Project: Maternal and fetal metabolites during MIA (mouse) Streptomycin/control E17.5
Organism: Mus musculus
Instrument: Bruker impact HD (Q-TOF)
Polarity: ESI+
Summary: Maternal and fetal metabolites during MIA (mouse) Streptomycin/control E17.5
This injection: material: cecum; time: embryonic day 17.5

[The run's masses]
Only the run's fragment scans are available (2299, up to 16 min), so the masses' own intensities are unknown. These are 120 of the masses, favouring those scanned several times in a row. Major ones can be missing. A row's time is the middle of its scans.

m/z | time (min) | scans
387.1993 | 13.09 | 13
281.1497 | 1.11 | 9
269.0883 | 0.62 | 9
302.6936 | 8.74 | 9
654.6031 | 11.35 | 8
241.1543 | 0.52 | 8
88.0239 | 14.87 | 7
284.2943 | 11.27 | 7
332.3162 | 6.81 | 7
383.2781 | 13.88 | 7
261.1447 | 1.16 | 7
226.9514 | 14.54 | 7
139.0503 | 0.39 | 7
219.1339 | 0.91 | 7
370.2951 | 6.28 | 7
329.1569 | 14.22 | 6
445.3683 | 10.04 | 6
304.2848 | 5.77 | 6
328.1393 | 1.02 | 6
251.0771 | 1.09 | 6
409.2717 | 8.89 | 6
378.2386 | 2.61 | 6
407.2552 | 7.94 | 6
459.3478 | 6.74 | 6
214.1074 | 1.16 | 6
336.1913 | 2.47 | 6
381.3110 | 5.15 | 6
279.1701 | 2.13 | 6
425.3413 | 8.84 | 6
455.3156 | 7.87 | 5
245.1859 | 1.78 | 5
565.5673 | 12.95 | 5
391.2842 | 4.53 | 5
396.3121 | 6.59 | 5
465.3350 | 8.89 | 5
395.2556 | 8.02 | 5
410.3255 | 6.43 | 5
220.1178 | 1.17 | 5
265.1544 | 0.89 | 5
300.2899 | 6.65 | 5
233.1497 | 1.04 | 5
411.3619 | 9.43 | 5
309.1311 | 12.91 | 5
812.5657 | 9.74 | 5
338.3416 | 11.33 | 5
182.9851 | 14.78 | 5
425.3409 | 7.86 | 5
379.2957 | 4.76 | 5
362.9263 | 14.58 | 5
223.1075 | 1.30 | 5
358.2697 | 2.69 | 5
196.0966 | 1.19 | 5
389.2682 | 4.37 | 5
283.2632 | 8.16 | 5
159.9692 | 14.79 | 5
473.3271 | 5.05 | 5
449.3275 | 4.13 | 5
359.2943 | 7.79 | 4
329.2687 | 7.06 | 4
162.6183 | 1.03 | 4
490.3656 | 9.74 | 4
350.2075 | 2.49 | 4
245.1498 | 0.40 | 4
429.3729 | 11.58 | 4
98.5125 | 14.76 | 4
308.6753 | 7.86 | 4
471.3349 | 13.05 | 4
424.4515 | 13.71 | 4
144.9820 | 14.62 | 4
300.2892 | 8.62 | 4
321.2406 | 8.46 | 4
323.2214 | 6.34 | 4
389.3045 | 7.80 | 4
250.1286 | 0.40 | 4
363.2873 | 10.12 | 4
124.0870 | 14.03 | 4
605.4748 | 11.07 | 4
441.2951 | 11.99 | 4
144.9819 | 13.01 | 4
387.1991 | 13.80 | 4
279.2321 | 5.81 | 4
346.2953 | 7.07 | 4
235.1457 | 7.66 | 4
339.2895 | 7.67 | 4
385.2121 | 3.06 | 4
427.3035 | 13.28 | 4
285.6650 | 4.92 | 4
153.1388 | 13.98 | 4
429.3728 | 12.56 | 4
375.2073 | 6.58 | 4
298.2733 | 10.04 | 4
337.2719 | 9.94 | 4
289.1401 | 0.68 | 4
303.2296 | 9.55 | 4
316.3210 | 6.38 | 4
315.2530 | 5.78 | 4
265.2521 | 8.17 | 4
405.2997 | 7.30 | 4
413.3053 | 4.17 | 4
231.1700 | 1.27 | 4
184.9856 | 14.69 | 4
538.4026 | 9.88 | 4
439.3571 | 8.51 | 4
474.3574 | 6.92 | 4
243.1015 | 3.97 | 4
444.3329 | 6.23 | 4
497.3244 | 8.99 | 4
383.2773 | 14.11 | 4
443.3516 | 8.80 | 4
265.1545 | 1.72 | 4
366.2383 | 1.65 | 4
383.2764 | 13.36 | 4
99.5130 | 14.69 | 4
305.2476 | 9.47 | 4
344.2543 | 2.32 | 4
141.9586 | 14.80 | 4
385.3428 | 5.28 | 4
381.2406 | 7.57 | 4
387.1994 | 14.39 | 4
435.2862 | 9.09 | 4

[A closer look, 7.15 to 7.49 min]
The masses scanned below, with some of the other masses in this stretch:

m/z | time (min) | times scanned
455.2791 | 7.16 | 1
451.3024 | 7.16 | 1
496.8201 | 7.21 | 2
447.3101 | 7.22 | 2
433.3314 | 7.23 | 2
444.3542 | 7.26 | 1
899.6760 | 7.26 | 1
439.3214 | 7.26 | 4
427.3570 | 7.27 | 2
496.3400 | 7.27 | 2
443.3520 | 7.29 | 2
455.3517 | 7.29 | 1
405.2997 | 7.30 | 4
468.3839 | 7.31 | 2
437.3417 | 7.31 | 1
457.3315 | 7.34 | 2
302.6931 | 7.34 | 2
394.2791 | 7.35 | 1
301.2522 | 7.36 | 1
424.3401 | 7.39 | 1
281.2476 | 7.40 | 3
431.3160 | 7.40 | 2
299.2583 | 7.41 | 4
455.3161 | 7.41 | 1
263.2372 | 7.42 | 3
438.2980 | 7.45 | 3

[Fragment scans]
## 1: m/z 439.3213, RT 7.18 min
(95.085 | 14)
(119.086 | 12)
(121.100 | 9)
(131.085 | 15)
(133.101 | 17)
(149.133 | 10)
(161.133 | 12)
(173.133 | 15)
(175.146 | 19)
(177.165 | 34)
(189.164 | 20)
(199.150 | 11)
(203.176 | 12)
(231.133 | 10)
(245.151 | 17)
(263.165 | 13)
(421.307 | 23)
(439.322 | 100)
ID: Composition C29H43O3+; not identified further. Estimated probability 0.99.
Annotated peaks: m/z 439.322 C29H43O3+ (precursor) | m/z 421.307 C29H41O2+ (loss of H2O) | m/z 263.165 C16H23O3+ | m/z 189.164 C14H21+ | m/z 177.165 C13H21+ | m/z 173.133 C13H17+ | m/z 161.133 C12H17+ | m/z 149.133 C11H17+ | m/z 133.101 C10H13+ | m/z 131.085 C10H11+ | m/z 119.086 C9H11+ | m/z 95.085 C7H11+

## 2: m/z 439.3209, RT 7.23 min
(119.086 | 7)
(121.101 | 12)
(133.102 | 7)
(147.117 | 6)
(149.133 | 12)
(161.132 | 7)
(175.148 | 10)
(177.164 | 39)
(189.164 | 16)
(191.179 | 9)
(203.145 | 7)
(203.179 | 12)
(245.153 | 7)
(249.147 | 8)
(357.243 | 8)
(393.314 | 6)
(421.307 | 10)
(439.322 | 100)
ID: Composition C29H43O3+; not identified further. Estimated probability 1.00.
Annotated peaks: m/z 439.322 C29H43O3+ (precursor) | m/z 421.307 C29H41O2+ (loss of H2O) | m/z 393.314 C28H41O+ (loss of CH2O2) | m/z 357.243 C23H33O3+ (loss of C6H10) | m/z 249.147 C15H21O3+ | m/z 245.153 C16H21O2+ | m/z 203.179 C15H23+ | m/z 203.145 C14H19O+ | m/z 191.179 C14H23+ | m/z 189.164 C14H21+ | m/z 177.164 C13H21+ | m/z 175.148 C13H19+ | m/z 161.132 C12H17+ | m/z 149.133 C11H17+ | m/z 147.117 C11H15+ | m/z 133.102 C10H13+ | m/z 121.101 C9H13+ | m/z 119.086 C9H11+

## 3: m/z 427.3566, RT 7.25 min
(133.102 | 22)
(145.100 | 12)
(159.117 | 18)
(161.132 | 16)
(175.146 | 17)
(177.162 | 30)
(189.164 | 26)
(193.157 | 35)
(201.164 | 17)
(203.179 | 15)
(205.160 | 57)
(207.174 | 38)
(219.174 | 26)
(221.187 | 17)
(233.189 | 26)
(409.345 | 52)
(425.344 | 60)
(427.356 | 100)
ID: Likely formula C29H46O2 ([M+H]+, ion C29H47O2+). Estimated probability 0.83. Likely class: Prenol lipids.
Annotated peaks: m/z 427.356 C29H47O2+ (precursor) | m/z 409.345 C29H45O+ (loss of H2O) | m/z 233.189 C16H25O+ | m/z 219.174 C15H23O+ | m/z 207.174 C14H23O+ | m/z 205.160 C14H21O+ | m/z 203.179 C15H23+ | m/z 201.164 C15H21+ | m/z 193.157 C13H21O+ | m/z 189.164 C14H21+ | m/z 177.162 C13H21+ | m/z 161.132 C12H17+ | m/z 159.117 C12H15+ | m/z 145.100 C11H13+ | m/z 133.102 C10H13+

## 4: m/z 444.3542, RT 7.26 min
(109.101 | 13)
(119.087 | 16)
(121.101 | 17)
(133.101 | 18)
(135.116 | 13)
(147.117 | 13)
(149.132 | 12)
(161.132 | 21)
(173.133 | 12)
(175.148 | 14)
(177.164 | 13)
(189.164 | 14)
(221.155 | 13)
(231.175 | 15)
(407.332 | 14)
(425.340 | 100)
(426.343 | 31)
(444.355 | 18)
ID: Best ion formula, uncertain: C29H47O3+. What was isolated is the M+1 isotope of that ion. Estimated probability 0.84.

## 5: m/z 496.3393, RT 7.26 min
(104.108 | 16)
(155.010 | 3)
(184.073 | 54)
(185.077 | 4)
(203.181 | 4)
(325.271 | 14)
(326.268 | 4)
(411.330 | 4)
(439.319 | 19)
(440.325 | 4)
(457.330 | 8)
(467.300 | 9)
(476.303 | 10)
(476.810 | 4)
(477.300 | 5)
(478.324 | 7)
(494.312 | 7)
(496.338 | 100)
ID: LPC 16:0, C24H50NO7P, [M+H]+; lysophosphatidylcholine by its class-specific fragments.
Annotated peaks: m/z 496.338 C24H51NO7P+ (precursor) | m/z 457.330 C22H50O7P+ (loss of C2HN) | m/z 439.319 C22H48O6P+ (loss of C2H3NO) | m/z 326.268 C19H36NO3+ | m/z 203.181 C15H23+ | m/z 184.073 C5H15NO4P+ | m/z 155.010 C3H8O5P+ | m/z 104.108 C5H14NO+

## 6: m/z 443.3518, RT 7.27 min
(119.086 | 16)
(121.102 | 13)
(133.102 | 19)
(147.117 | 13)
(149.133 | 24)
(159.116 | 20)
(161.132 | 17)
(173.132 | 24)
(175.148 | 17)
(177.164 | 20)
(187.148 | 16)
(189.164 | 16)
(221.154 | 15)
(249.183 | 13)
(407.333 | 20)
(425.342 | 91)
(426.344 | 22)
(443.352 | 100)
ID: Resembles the [M+H-H2O]+ spectrum of Hyodeoxycholic acid (CC(CCC(=O)O)C1CCC2C3CC(O)C4CC(O)CCC4(C)C3CCC12C, m/z 375.2894); the precursor differs by +C5H8. That gives C29H47O3+. The scaffold is a hypothesis.
Annotated peaks: m/z 443.352 C29H47O3+ (precursor) | m/z 425.342 C29H45O2+ (loss of H2O) | m/z 407.333 C29H43O+ (loss of 2 H2O) | m/z 221.154 C14H21O2+ | m/z 189.164 C14H21+ | m/z 187.148 C14H19+ | m/z 177.164 C13H21+ | m/z 175.148 C13H19+ | m/z 173.132 C13H17+ | m/z 161.132 C12H17+ | m/z 159.116 C12H15+ | m/z 149.133 C11H17+ | m/z 147.117 C11H15+ | m/z 133.102 C10H13+ | m/z 121.102 C9H13+ | m/z 119.086 C9H11+

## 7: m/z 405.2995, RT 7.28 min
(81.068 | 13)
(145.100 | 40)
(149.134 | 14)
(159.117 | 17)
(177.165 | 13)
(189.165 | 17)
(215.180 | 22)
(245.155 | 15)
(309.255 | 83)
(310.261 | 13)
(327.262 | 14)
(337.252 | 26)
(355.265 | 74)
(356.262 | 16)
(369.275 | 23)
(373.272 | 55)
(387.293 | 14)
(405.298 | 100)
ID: Composition C25H41O4+; not identified further. Estimated probability 1.00. Likely class: Steroids and steroid derivatives.
Annotated peaks: m/z 405.298 C25H41O4+ (precursor) | m/z 387.293 C25H39O3+ (loss of H2O) | m/z 373.272 C24H37O3+ (loss of CH4O) | m/z 355.265 C24H35O2+ | m/z 337.252 C24H33O+ | m/z 245.155 C16H21O2+ | m/z 215.180 C16H23+ | m/z 189.165 C14H21+ | m/z 177.165 C13H21+ | m/z 159.117 C12H15+ | m/z 145.100 C11H13+

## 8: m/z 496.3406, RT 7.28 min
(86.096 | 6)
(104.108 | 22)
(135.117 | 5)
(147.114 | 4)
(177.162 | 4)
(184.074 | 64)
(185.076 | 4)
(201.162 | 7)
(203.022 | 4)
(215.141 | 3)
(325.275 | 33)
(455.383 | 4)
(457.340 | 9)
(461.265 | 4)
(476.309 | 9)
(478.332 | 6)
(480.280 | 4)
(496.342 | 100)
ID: LPC 16:0, C24H50NO7P, [M+H]+; lysophosphatidylcholine by its class-specific fragments.
Annotated peaks: m/z 496.342 C24H51NO7P+ (precursor) | m/z 478.332 C24H49NO6P+ (loss of H2O) | m/z 325.275 C20H37O3+ | m/z 201.162 C15H21+ | m/z 184.074 C5H15NO4P+ | m/z 135.117 C10H15+ | m/z 104.108 C5H14NO+ | m/z 86.096 C5H12N+

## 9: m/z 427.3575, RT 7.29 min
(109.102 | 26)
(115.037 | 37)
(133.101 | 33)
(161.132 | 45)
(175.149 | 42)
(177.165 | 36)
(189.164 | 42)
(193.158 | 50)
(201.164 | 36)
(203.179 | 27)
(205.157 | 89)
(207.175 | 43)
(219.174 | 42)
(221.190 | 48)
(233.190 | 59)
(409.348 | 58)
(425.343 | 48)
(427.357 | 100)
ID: Composition C29H47O2+; not identified further. Estimated probability 1.00. Likely class: Prenol lipids.
Annotated peaks: m/z 427.357 C29H47O2+ (precursor) | m/z 409.348 C29H45O+ (loss of H2O) | m/z 233.190 C16H25O+ | m/z 221.190 C15H25O+ | m/z 219.174 C15H23O+ | m/z 207.175 C14H23O+ | m/z 205.157 C14H21O+ | m/z 203.179 C15H23+ | m/z 201.164 C15H21+ | m/z 193.158 C13H21O+ | m/z 189.164 C14H21+ | m/z 177.165 C13H21+ | m/z 175.149 C13H19+ | m/z 161.132 C12H17+ | m/z 133.101 C10H13+ | m/z 109.102 C8H13+

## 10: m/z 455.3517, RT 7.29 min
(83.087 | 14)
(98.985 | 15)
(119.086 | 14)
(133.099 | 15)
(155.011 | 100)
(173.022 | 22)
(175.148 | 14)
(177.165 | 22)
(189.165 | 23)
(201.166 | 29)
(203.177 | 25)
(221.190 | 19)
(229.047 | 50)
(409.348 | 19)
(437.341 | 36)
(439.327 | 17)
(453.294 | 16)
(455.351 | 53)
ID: Best ion formula, uncertain: C30H47O3+. Another ion of the same compound would help confirm this.

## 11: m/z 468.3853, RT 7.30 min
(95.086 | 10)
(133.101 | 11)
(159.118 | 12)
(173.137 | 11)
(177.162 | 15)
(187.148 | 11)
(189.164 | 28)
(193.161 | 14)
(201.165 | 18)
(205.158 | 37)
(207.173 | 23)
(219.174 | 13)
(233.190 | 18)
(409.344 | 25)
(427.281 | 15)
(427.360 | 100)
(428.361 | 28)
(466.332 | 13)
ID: Composition C31H50NO2+; not identified further. Another ion of the same compound would help confirm this. Estimated probability 0.91.
Annotated peaks: m/z 427.360 C29H47O2+ (loss of C2H3N) | m/z 409.344 C29H45O+ (loss of C2H5NO) | m/z 233.190 C16H25O+ | m/z 219.174 C15H23O+ | m/z 207.173 C14H23O+ | m/z 205.158 C14H21O+ | m/z 201.165 C15H21+ | m/z 189.164 C14H21+ | m/z 187.148 C14H19+ | m/z 159.118 C12H15+ | m/z 133.101 C10H13+ | m/z 95.086 C7H11+

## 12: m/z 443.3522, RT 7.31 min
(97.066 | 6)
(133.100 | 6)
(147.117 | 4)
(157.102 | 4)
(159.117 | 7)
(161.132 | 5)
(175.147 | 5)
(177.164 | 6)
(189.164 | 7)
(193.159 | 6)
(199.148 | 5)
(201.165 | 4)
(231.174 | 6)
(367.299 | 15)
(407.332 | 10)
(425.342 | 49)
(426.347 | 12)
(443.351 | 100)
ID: Composition C29H47O3+; not identified further. Estimated probability 1.00.
Annotated peaks: m/z 443.351 C29H47O3+ (precursor) | m/z 425.342 C29H45O2+ (loss of H2O) | m/z 407.332 C29H43O+ (loss of 2 H2O) | m/z 367.299 C26H39O+ (loss of C3H8O2) | m/z 231.174 C16H23O+ | m/z 201.165 C15H21+ | m/z 199.148 C15H19+ | m/z 193.159 C13H21O+ | m/z 189.164 C14H21+ | m/z 177.164 C13H21+ | m/z 175.147 C13H19+ | m/z 161.132 C12H17+ | m/z 159.117 C12H15+ | m/z 157.102 C12H13+ | m/z 147.117 C11H15+ | m/z 133.100 C10H13+ | m/z 97.066 C6H9O+

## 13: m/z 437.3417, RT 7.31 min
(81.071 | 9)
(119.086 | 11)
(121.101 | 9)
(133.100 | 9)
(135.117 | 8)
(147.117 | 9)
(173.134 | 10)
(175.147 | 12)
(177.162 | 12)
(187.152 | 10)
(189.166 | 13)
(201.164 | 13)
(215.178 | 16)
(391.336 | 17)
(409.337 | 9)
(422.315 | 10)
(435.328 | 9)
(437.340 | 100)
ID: Composition C30H45O2+; not identified further. Estimated probability 0.98.
Annotated peaks: m/z 437.340 C30H45O2+ (precursor) | m/z 391.336 C29H43+ (loss of CH2O2) | m/z 215.178 C16H23+ | m/z 201.164 C15H21+ | m/z 177.162 C13H21+ | m/z 175.147 C13H19+ | m/z 173.134 C13H17+ | m/z 147.117 C11H15+ | m/z 135.117 C10H15+ | m/z 133.100 C10H13+ | m/z 121.101 C9H13+ | m/z 119.086 C9H11+ | m/z 81.071 C6H9+

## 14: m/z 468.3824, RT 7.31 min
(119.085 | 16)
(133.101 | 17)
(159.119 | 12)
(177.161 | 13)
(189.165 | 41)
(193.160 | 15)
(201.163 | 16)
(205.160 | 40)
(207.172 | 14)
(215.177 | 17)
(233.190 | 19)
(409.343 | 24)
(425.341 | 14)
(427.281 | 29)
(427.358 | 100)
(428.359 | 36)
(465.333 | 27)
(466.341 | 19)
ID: Best ion formula, uncertain: C31H50NO2+. Another ion of the same compound would help confirm this. Estimated probability 0.78.
Annotated peaks: m/z 427.358 C29H47O2+ (loss of C2H3N) | m/z 425.341 C29H45O2+ (loss of C2H5N) | m/z 233.190 C16H25O+ | m/z 205.160 C14H21O+ | m/z 201.163 C15H21+ | m/z 193.160 C13H21O+ | m/z 189.165 C14H21+ | m/z 133.101 C10H13+ | m/z 119.085 C9H11+

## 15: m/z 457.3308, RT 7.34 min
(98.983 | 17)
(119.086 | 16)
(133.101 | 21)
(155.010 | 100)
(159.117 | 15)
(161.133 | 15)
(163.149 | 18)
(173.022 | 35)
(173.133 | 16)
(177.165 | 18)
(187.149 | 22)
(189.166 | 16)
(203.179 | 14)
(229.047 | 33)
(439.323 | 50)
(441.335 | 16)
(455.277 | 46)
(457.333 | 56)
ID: Best ion formula, uncertain: C22H50O7P+. May be an in-source fragment. Estimated probability 0.80.
Annotated peaks: m/z 457.333 C22H50O7P+ (precursor) | m/z 203.179 C15H23+ | m/z 187.149 C14H19+ | m/z 177.165 C13H21+ | m/z 173.133 C13H17+ | m/z 163.149 C12H19+ | m/z 161.133 C12H17+ | m/z 159.117 C12H15+ | m/z 155.010 C3H8O5P+ | m/z 133.101 C10H13+ | m/z 119.086 C9H11+ | m/z 98.983 H4O4P+

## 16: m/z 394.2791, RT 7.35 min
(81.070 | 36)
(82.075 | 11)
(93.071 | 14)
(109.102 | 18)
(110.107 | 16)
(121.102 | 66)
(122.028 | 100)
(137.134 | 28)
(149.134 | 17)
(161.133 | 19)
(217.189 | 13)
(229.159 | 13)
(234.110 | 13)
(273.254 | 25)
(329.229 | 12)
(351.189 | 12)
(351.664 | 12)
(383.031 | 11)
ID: Likely formula C23H39NO2S ([M+H]+, ion C23H40NO2S+). Estimated probability 0.89. Likely class: Prenol lipids. This scan alone may not settle the call.
Ranked candidates for C23H39NO2S [M+H]+: S-geranylgeranyl-cysteine, CC(C)=CCCC(C)=CCCC(C)=CCCC(C)=CCSCC(N)C(=O)O (36%) | CC(C)=CCCC(C)=CCC(C=C(C)CCC=C(C)C)SCC(N)C(=O)O (5%) | CC(C)=CCCC(C)=CCCC(C)=CCCC(C)=CCNC(CS)C(=O)O (5%) | other (54%)
Annotated peaks: m/z 329.229 C22H33S+ | m/z 229.159 C16H21O+ | m/z 161.133 C12H17+ | m/z 122.028 C3H8NO2S+ | m/z 121.102 C9H13+ | m/z 109.102 C8H13+ | m/z 93.071 C7H9+ | m/z 81.070 C6H9+

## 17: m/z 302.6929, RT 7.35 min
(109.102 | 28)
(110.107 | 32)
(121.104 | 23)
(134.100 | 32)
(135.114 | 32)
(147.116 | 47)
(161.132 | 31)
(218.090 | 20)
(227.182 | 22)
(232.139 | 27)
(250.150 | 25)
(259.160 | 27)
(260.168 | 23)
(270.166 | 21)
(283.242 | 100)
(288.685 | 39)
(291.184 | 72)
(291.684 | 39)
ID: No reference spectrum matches. No confident formula.

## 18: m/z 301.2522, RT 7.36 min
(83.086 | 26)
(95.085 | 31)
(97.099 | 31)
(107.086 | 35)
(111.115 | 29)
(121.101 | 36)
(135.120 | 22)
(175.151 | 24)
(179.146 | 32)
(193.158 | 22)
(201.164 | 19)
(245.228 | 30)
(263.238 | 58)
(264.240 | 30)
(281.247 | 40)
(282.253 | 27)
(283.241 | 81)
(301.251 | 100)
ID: Likely formula C21H32O ([M+H]+, ion C21H33O+). Estimated probability 0.75.
Annotated peaks: m/z 301.251 C21H33O+ (precursor) | m/z 283.241 C21H31+ (loss of H2O) | m/z 263.238 C18H31O+ (loss of C3H2) | m/z 245.228 C18H29+ (loss of C3H4O) | m/z 201.164 C15H21+ | m/z 193.158 C13H21O+ | m/z 121.101 C9H13+ | m/z 107.086 C8H11+ | m/z 95.085 C7H11+ | m/z 83.086 C6H11+

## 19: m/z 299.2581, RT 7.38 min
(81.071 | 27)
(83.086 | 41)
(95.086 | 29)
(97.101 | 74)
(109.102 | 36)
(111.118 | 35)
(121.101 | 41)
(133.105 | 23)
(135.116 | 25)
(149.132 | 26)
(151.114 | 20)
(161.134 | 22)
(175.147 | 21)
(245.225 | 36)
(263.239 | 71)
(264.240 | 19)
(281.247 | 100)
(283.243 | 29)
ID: Composition C18H35O3+; not identified further. Estimated probability 1.00.
Annotated peaks: m/z 281.247 C18H33O2+ (loss of H2O) | m/z 245.225 C18H29+ (loss of 3 H2O) | m/z 149.132 C11H17+ | m/z 135.116 C10H15+ | m/z 121.101 C9H13+ | m/z 111.118 C8H15+ | m/z 109.102 C8H13+ | m/z 97.101 C7H13+ | m/z 95.086 C7H11+ | m/z 83.086 C6H11+

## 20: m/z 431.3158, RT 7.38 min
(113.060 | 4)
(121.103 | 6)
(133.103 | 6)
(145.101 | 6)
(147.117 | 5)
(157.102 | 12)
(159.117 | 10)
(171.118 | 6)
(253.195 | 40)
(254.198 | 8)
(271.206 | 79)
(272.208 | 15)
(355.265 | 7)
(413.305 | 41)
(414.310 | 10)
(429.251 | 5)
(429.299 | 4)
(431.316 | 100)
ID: Likely formula C27H42O4 ([M+H]+, ion C27H43O4+). Estimated probability 0.97. Likely class: Steroids and steroid derivatives.
Annotated peaks: m/z 431.316 C27H43O4+ (precursor) | m/z 413.305 C27H41O3+ (loss of H2O) | m/z 355.265 C24H35O2+ (loss of C3H8O2) | m/z 271.206 C19H27O+ | m/z 253.195 C19H25+ | m/z 171.118 C13H15+ | m/z 159.117 C12H15+ | m/z 157.102 C12H13+ | m/z 147.117 C11H15+ | m/z 145.101 C11H13+ | m/z 113.060 C6H9O2+

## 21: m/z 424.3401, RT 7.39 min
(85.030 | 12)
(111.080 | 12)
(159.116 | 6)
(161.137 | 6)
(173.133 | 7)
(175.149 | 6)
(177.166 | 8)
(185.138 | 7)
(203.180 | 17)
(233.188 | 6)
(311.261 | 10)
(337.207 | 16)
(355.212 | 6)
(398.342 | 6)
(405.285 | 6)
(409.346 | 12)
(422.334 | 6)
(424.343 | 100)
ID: Best ion formula, uncertain: C25H46NO4+. This scan alone may not settle the call.

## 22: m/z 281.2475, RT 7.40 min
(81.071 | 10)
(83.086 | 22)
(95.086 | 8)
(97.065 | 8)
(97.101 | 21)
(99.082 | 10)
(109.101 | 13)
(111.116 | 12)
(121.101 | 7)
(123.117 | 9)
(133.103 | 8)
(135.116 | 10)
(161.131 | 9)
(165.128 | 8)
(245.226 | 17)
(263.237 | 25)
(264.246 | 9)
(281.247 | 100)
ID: Composition C18H33O2+; not identified further. Estimated probability 1.00. Likely class: Fatty Acyls.
Annotated peaks: m/z 281.247 C18H33O2+ (precursor) | m/z 263.237 C18H31O+ (loss of H2O) | m/z 245.226 C18H29+ (loss of 2 H2O) | m/z 165.128 C11H17O+ | m/z 135.116 C10H15+ | m/z 133.103 C10H13+ | m/z 123.117 C9H15+ | m/z 121.101 C9H13+ | m/z 111.116 C8H15+ | m/z 109.101 C8H13+ | m/z 99.082 C6H11O+ | m/z 97.101 C7H13+ | m/z 97.065 C6H9O+ | m/z 95.086 C7H11+ | m/z 83.086 C6H11+ | m/z 81.071 C6H9+

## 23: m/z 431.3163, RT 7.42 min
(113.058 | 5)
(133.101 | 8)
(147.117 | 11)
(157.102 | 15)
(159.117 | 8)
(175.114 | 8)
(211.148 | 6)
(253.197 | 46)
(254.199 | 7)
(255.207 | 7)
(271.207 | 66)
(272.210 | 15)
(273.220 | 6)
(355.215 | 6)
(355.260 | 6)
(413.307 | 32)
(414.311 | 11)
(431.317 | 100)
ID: Likely formula C27H42O4 ([M+H]+, ion C27H43O4+). Estimated probability 0.95. Likely class: Steroids and steroid derivatives.
Annotated peaks: m/z 431.317 C27H43O4+ (precursor) | m/z 413.307 C27H41O3+ (loss of H2O) | m/z 273.220 C19H29O+ | m/z 271.207 C19H27O+ | m/z 253.197 C19H25+ | m/z 211.148 C16H19+ | m/z 159.117 C12H15+ | m/z 157.102 C12H13+ | m/z 147.117 C11H15+ | m/z 133.101 C10H13+ | m/z 113.058 C6H9O2+

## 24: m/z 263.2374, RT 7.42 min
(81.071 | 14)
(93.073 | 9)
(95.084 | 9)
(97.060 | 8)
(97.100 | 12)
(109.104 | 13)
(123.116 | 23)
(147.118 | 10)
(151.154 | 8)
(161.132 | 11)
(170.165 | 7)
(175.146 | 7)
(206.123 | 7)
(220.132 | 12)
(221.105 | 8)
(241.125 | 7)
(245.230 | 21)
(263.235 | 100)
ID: Composition C18H31O+; not identified further.

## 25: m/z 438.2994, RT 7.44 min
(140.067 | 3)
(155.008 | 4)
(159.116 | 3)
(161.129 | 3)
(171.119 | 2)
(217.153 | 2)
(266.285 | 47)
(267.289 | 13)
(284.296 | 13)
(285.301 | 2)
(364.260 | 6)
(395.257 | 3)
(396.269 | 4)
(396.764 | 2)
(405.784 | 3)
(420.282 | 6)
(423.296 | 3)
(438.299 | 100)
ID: Likely formula C21H44NO6P ([M+H]+, ion C21H45NO6P+). Estimated probability 0.91. Likely class: Glycerophospholipids.
Annotated peaks: m/z 438.299 C21H45NO6P+ (precursor) | m/z 395.257 C19H40O6P+ (loss of C2H5N) | m/z 364.260 C18H39NO4P+ (loss of C3H6O2) | m/z 284.296 C18H38NO+ | m/z 266.285 C18H36N+ | m/z 159.116 C12H15+

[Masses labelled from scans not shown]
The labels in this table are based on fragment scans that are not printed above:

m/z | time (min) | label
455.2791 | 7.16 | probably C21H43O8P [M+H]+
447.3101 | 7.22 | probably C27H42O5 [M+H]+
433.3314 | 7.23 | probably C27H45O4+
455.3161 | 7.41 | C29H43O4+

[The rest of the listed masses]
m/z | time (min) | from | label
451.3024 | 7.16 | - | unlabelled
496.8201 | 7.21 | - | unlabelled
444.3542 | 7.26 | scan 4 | perhaps an isotope peak of C29H47O3+
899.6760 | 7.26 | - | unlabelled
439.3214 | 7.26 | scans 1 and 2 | C29H43O3+
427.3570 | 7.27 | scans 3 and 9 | probably C29H46O2 [M+H]+
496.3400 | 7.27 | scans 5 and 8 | LPC 16:0, C24H50NO7P [M+H]+
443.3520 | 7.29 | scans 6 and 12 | C29H47O3+
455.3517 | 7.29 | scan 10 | tentatively C30H47O3+
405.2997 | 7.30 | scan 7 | C25H41O4+
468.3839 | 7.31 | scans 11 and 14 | probably C31H50NO2+
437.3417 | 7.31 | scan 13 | C30H45O2+
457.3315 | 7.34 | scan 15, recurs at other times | tentatively C22H50O7P+ (perhaps background, or a peak's tail)
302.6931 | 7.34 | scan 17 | unlabelled
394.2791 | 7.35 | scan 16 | probably C23H39NO2S [M+H]+
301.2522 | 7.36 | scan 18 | probably C21H32O [M+H]+
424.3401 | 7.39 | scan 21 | tentatively C25H46NO4+
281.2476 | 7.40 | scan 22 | C18H33O2+
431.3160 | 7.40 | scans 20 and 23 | probably C27H42O4 [M+H]+
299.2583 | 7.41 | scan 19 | C18H35O3+
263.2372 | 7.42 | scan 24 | probably C18H31O+
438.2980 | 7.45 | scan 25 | probably C21H44NO6P [M+H]+